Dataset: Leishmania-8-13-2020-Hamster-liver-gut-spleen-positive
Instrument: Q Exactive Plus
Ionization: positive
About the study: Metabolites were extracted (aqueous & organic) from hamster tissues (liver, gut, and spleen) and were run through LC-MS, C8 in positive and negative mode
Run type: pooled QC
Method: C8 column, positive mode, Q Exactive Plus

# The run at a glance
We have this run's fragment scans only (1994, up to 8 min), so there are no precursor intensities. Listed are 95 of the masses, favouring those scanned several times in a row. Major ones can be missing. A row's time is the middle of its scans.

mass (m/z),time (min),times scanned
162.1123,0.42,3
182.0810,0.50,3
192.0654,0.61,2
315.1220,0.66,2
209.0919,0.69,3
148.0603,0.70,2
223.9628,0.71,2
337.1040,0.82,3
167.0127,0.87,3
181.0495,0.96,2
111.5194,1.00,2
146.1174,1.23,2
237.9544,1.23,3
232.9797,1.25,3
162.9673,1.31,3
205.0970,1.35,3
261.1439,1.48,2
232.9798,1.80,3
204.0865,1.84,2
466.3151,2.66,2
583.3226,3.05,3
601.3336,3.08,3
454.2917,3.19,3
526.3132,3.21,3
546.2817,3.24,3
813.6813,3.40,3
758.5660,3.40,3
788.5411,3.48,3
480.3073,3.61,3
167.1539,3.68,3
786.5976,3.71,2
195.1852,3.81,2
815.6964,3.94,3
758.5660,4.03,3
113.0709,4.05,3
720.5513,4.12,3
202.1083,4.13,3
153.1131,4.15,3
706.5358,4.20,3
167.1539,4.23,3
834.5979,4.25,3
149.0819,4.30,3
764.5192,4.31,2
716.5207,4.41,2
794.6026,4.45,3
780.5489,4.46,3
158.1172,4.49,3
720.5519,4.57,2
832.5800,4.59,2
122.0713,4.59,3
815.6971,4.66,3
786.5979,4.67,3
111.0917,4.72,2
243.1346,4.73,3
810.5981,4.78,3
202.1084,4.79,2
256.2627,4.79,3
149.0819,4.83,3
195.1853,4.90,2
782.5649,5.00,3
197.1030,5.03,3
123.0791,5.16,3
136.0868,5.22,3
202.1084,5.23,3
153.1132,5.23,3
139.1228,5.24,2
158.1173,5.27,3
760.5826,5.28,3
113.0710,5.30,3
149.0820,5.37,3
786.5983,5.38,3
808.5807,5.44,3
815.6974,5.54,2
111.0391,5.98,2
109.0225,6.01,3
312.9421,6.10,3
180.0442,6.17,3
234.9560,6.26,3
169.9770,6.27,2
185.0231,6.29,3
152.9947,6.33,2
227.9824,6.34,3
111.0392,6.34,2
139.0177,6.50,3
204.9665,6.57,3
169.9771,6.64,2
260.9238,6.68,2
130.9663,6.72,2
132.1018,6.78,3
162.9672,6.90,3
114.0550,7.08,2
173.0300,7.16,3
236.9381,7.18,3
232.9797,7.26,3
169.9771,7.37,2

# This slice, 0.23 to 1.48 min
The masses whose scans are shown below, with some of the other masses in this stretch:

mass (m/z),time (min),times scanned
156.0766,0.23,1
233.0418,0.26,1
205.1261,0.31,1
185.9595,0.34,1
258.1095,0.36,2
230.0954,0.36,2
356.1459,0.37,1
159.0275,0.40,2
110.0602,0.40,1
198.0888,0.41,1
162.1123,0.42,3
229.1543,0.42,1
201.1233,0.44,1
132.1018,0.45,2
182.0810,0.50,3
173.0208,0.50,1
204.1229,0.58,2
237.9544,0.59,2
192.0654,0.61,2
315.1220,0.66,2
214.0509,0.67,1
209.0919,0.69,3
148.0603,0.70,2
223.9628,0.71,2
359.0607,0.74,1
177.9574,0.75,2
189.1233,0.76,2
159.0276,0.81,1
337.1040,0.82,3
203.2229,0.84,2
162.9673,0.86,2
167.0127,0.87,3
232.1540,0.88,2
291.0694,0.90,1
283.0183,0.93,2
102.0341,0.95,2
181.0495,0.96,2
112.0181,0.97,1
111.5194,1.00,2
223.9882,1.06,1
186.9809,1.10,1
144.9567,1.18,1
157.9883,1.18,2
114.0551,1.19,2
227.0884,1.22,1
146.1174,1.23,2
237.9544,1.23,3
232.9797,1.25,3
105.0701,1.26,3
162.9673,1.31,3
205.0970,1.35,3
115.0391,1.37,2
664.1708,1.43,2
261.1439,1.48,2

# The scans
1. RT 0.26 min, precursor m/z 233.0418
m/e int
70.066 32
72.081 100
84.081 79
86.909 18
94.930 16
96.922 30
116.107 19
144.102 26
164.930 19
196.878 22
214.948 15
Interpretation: No formula scored well. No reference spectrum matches.

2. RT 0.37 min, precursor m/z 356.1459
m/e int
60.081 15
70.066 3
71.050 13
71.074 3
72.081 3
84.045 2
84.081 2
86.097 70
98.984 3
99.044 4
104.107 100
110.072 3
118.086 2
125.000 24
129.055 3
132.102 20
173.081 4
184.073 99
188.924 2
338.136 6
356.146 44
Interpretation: A weak lead: LPC 5:1;O, C13H26NO8P, [M+H]+. Estimated probability 0.90.
Annotated peaks:
- 60.081: C3H10N+
- 71.050: C4H7O+
- 86.097: C5H12N+
- 99.044: C5H7O2+
- 104.107: C5H14NO+
- 125.000: C2H6O4P+
- 132.102: C6H14NO2+
- 173.081: C8H13O4+
- 184.073: C5H15NO4P+
- 356.146: C13H27NO8P+ precursor

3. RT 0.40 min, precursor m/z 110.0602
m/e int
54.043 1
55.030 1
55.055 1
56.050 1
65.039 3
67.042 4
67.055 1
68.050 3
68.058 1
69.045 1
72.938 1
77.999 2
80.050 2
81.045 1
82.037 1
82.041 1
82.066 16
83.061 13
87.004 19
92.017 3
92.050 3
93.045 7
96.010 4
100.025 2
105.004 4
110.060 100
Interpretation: Composition C6H8NO+; not identified further.

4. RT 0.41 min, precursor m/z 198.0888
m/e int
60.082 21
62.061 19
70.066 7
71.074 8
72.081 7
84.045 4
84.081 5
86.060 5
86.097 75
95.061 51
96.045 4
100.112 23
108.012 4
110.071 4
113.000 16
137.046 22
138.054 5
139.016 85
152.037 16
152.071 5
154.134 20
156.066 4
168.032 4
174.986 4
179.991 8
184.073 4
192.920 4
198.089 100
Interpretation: Best ion formula, uncertain: C6H17NO4P+. A better scan would help confirm this. Estimated probability 0.89.
Candidates for C6H16NO4P [M+H]+, with the chance of each:
- 2-[hydroxy(methoxy)phosphoryl]oxyethyl-trimethylazanium, COP(=O)([O-])OCC[N+](C)(C)C: 14%
- not listed: 86%
Annotated peaks:
- 60.082: C3H10N+
- 62.061: C2H8NO+
- 70.066: C4H8N+
- 72.081: C4H10N+
- 84.045: C4H6NO+
- 84.081: C5H10N+
- 86.060: C4H8NO+
- 86.097: C5H12N+
- 96.045: C5H6NO+
- 100.112: C6H14N+ loss of H3PO4
- 113.000: CH6O4P+ loss of C5H11N
- 139.016: C3H8O4P+ loss of C3H9N
- 184.073: C5H15NO4P+ loss of CH2
- 198.089: C6H17NO4P+ precursor

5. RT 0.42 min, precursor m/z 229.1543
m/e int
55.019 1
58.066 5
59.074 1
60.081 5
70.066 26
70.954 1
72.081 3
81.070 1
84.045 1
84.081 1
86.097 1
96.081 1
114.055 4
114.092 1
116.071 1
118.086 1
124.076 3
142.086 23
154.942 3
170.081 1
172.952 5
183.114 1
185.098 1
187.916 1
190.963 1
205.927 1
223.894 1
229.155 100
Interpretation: Tentatively Tmap, CC(C(=O)N1CCCC1C(=O)[O-])[N+](C)(C)C (C11H21N2O3, [M]+). Estimated probability 0.67. Class: Carboxylic acids and derivatives.
Candidates for C11H20N2O3 [M]+, with the chance of each:
- Tmap, CC(C(=O)N1CCCC1C(=O)[O-])[N+](C)(C)C: 67%
- not listed: 33%
Annotated peaks:
- 58.066: C3H8N+
- 60.081: C3H10N+
- 70.066: C4H8N+
- 72.081: C4H10N+
- 84.081: C5H10N+
- 86.097: C5H12N+
- 96.081: C6H10N+
- 114.055: C5H8NO2+
- 114.092: C6H12NO+
- 118.086: C5H12NO2+
- 124.076: C7H10NO+
- 142.086: C7H12NO2+ loss of C4H9NO
- 170.081: C8H12NO3+ loss of C3H9N
- 229.155: C11H21N2O3+ precursor

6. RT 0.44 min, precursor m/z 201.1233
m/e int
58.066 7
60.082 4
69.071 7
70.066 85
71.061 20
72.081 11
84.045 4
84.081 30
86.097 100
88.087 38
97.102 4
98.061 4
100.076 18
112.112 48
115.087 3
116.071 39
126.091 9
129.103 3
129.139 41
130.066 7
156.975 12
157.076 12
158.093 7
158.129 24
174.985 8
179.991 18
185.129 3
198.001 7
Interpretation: C9H17N2O3+; most likely C9H16N2O3 as [M+H]+. No structure assigned. Estimated probability 0.78. Class: Carboxylic acids and derivatives.
Annotated peaks:
- 58.066: C3H8N+
- 60.082: C3H10N+
- 69.071: C5H9+
- 70.066: C4H8N+
- 71.061: C3H7N2+
- 72.081: C4H10N+
- 84.081: C5H10N+
- 86.097: C5H12N+
- 98.061: C5H8NO+
- 100.076: C5H10NO+
- 112.112: C7H14N+ loss of C2H3NO3
- 116.071: C5H10NO2+ loss of C4H7NO
- 126.091: C7H12NO+ loss of C2H5NO2
- 129.139: C7H17N2+ loss of C2O3
- 130.066: C9H8N+

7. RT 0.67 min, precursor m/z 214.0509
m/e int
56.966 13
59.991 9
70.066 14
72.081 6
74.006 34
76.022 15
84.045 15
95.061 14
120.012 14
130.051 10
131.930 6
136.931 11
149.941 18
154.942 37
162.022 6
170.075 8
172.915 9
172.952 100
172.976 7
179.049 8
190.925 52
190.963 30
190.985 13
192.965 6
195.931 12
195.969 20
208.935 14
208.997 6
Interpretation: Likely iron adduct ion: FeC6H14N4O+. A better scan would help confirm this. Estimated probability 0.83.

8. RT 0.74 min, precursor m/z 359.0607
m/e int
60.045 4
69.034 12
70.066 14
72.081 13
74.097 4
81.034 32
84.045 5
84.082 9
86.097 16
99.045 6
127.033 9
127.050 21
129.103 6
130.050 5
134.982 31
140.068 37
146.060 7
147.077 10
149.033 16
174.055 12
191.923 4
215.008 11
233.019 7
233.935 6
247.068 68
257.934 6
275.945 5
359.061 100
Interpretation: C11H17N2NaO8P+; most likely C11H17N2O8P as [M+Na]+. No structure assigned. Estimated probability 0.95.
Candidates for C11H17N2O8P [M+Na]+, with the chance of each:
- COP(=O)(O)OC1CC(n2cc(C)c(=O)[nH]c2=O)OC1CO: 18%
- Cc1cn(C2CC(O)C(C)(OCP(=O)(O)O)O2)c(=O)[nH]c1=O: 4%
- not listed: 78%
Annotated peaks:
- 60.045: C2H6NO+
- 69.034: C4H5O+
- 70.066: C4H8N+
- 72.081: C4H10N+
- 74.097: C4H12N+
- 81.034: C5H5O+
- 84.045: C4H6NO+
- 84.082: C5H10N+
- 86.097: C5H12N+
- 99.045: C5H7O2+
- 127.050: C5H7N2O2+
- 129.103: C6H13N2O+
- 130.050: C5H8NO3+
- 134.982: CH5NaO4P+
- 140.068: C5H11NNaO2+
- 146.060: C9H8NO+
- 147.077: C5H11N2O3+
- 149.033: C5H6N2NaO2+
- 174.055: C10H8NO2+
- 359.061: C11H17N2NaO8P+ precursor

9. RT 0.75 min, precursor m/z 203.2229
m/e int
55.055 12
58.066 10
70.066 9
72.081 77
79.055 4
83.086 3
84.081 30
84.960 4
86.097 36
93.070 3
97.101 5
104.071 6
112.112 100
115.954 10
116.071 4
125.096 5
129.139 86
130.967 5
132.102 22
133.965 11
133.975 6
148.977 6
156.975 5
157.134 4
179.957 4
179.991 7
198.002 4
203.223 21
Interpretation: Tentatively Spermine, NCCCNCCCCNCCCN (C10H26N4, [M+H]+). Estimated probability 0.53. Class: Organonitrogen compounds.
Candidates for C10H26N4 [M+H]+, with the chance of each:
- Spermine, NCCCNCCCCNCCCN: 53%
- not listed: 47%
Annotated peaks:
- 55.055: C4H7+
- 58.066: C3H8N+
- 70.066: C4H8N+
- 72.081: C4H10N+
- 84.081: C5H10N+
- 86.097: C5H12N+
- 97.101: C7H13+
- 129.139: C7H17N2+ loss of C3H10N2
- 203.223: C10H27N4+ precursor

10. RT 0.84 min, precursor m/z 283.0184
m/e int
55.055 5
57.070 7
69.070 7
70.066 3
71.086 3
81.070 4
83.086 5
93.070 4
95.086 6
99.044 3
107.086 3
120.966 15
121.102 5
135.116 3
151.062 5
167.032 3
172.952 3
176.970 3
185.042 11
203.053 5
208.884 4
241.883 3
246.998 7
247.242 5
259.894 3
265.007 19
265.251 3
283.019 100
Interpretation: Neutral losses: 2 H2O to 246.998, HPO3 to 203.053, H3PO4 to 185.042, C6H10O5 to 120.966. Low-mass fragments fit 81.070 C6H9+, 71.086 C5H11+, 70.066 C4H8N+, 69.070 C5H9+, 57.070 C4H9+, 55.055 C4H7+. Commonly read as 70.066 (proline immonium), though other structures fit. No formula scored well. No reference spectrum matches.

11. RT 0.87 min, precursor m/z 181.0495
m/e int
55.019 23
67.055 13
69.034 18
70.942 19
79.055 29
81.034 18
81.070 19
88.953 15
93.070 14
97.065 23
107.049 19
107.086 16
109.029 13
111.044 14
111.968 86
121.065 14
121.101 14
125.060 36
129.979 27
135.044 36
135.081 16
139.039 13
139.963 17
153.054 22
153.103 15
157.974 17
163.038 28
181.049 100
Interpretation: Neutral losses: CO to 153.054, C2H2O to 139.039, CH2O2 to 135.044, C2H2O3 to 107.049. Low-mass fragments fit 125.060 C7H9O2+, 121.065 C8H9O+, 111.044 C6H7O2+, 109.029 C6H5O2+, 97.065 C6H9O+, 93.070 C7H9+, 81.070 C6H9+, 81.034 C5H5O+, 79.055 C6H7+, 69.034 C4H5O+, 67.055 C5H7+, 55.019 C3H3O+. No formula scored well. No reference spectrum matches.

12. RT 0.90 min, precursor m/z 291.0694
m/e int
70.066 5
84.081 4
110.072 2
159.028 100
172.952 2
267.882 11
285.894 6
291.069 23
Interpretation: [M+Na]+ of C10H12N4O5, probably Inosine, O=c1nc[nH]c2c1ncn2C1OC(CO)C(O)C1O. Estimated probability 0.75. Class: Purine nucleosides.
Candidates for C10H12N4O5 [M+Na]+, with the chance of each:
- Inosine, O=c1nc[nH]c2c1ncn2C1OC(CO)C(O)C1O: 75%
- Allopurinol riboside, OCC1OC(n2ncc3c(O)ncnc32)C(O)C1O: 4%
- not listed: 21%
Annotated peaks:
- 70.066: C4H8N+
- 84.081: C5H10N+
- 159.028: C5H4N4NaO+
- 291.069: C10H12N4NaO5+ precursor

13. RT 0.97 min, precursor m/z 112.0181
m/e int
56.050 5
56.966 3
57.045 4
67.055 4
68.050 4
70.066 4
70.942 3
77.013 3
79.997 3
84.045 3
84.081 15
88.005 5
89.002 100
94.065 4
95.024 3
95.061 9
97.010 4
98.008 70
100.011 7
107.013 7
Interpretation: No formula scored well. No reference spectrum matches.

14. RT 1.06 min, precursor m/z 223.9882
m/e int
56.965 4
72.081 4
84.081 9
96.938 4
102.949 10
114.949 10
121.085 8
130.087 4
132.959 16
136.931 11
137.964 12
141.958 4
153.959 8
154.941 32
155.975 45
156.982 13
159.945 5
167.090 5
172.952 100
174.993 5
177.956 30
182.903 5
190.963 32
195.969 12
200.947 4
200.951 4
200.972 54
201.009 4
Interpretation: Reads as inorganic or metal-containing ion. Estimated probability 0.80.

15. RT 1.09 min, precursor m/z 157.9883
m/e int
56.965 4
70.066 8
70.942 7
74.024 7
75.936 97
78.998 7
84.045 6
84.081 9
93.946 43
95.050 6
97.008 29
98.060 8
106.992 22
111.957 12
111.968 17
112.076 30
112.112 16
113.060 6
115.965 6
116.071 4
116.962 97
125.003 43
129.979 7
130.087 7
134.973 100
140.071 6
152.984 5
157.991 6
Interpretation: No formula scored well. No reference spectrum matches.

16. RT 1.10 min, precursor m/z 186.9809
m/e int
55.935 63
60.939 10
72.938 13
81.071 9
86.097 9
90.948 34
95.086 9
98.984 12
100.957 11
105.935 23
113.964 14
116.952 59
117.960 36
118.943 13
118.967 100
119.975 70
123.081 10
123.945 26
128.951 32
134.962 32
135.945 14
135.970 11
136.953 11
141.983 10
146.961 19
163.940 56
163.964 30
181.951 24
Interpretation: Reads as inorganic or metal-containing ion. Estimated probability 0.80.

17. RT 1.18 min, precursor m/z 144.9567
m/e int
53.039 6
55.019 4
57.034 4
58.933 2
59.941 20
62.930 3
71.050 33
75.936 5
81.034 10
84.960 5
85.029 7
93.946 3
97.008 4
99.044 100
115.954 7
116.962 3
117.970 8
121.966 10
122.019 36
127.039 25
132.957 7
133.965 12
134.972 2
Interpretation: No formula scored well. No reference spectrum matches.

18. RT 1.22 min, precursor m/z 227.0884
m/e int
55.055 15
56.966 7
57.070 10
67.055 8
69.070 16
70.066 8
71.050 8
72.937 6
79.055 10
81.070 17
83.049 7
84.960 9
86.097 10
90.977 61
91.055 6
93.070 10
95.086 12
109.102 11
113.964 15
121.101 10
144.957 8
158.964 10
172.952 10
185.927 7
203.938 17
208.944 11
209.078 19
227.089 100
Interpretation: Neutral losses: H2O to 209.078. Low-mass fragments fit 95.086 C7H11+, 91.055 C7H7+, 83.049 C5H7O+, 81.070 C6H9+, 71.050 C4H7O+, 69.070 C5H9+, 67.055 C5H7+, 57.070 C4H9+, 55.055 C4H7+. No formula scored well. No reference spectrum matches.

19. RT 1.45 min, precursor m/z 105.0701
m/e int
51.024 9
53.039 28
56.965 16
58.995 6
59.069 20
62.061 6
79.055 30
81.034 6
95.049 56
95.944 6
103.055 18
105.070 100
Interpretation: Composition C8H9+; not identified further.

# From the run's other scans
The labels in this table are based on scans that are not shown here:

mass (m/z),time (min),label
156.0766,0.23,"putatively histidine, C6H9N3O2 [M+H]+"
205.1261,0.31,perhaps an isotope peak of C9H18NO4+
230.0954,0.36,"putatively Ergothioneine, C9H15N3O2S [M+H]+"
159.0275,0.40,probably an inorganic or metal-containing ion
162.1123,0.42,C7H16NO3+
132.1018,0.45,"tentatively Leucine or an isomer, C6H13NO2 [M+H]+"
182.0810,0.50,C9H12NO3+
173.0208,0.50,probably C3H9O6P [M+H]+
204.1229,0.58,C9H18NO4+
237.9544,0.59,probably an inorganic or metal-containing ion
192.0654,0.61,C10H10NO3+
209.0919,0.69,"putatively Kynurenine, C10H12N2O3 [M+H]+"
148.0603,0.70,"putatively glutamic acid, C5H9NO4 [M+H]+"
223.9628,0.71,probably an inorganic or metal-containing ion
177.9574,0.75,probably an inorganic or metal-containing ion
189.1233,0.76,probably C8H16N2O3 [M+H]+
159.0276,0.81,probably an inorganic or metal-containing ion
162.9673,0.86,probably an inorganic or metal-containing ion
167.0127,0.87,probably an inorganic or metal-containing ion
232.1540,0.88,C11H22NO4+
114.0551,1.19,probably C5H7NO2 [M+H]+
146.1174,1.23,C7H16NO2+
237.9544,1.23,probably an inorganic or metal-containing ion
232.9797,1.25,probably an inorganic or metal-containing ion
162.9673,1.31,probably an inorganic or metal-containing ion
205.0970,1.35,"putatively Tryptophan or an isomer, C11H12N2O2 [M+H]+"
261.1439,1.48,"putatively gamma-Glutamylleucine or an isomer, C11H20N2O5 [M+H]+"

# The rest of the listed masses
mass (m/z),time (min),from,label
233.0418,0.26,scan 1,unassigned
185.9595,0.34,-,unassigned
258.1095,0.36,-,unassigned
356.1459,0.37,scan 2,"tentatively LPC 5:1;O, C13H26NO8P [M+H]+"
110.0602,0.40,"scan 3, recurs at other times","probably C6H8NO+ (perhaps background, or a peak's tail)"
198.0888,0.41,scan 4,tentatively C6H17NO4P+
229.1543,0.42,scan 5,"tentatively Tmap, C11H21N2O3 [M]+"
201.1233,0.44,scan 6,probably C9H16N2O3 [M+H]+
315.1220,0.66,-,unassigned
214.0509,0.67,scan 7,probably an iron adduct ion
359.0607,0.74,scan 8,probably C11H17N2O8P [M+Na]+
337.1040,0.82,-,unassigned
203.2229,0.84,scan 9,"tentatively Spermine, C10H26N4 [M+H]+"
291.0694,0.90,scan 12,"likely Inosine, C10H12N4O5 [M+Na]+"
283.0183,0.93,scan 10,unassigned
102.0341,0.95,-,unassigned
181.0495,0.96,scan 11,unassigned
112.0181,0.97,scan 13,unassigned
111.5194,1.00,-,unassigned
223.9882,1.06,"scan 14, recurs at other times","probably an inorganic or metal-containing ion (perhaps background, or a peak's tail)"
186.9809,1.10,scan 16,probably an inorganic or metal-containing ion
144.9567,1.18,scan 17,unassigned
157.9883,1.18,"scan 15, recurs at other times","unassigned (perhaps background, or a peak's tail)"
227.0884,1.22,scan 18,unassigned
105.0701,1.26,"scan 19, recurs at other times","probably C8H9+ (perhaps background, or a peak's tail)"
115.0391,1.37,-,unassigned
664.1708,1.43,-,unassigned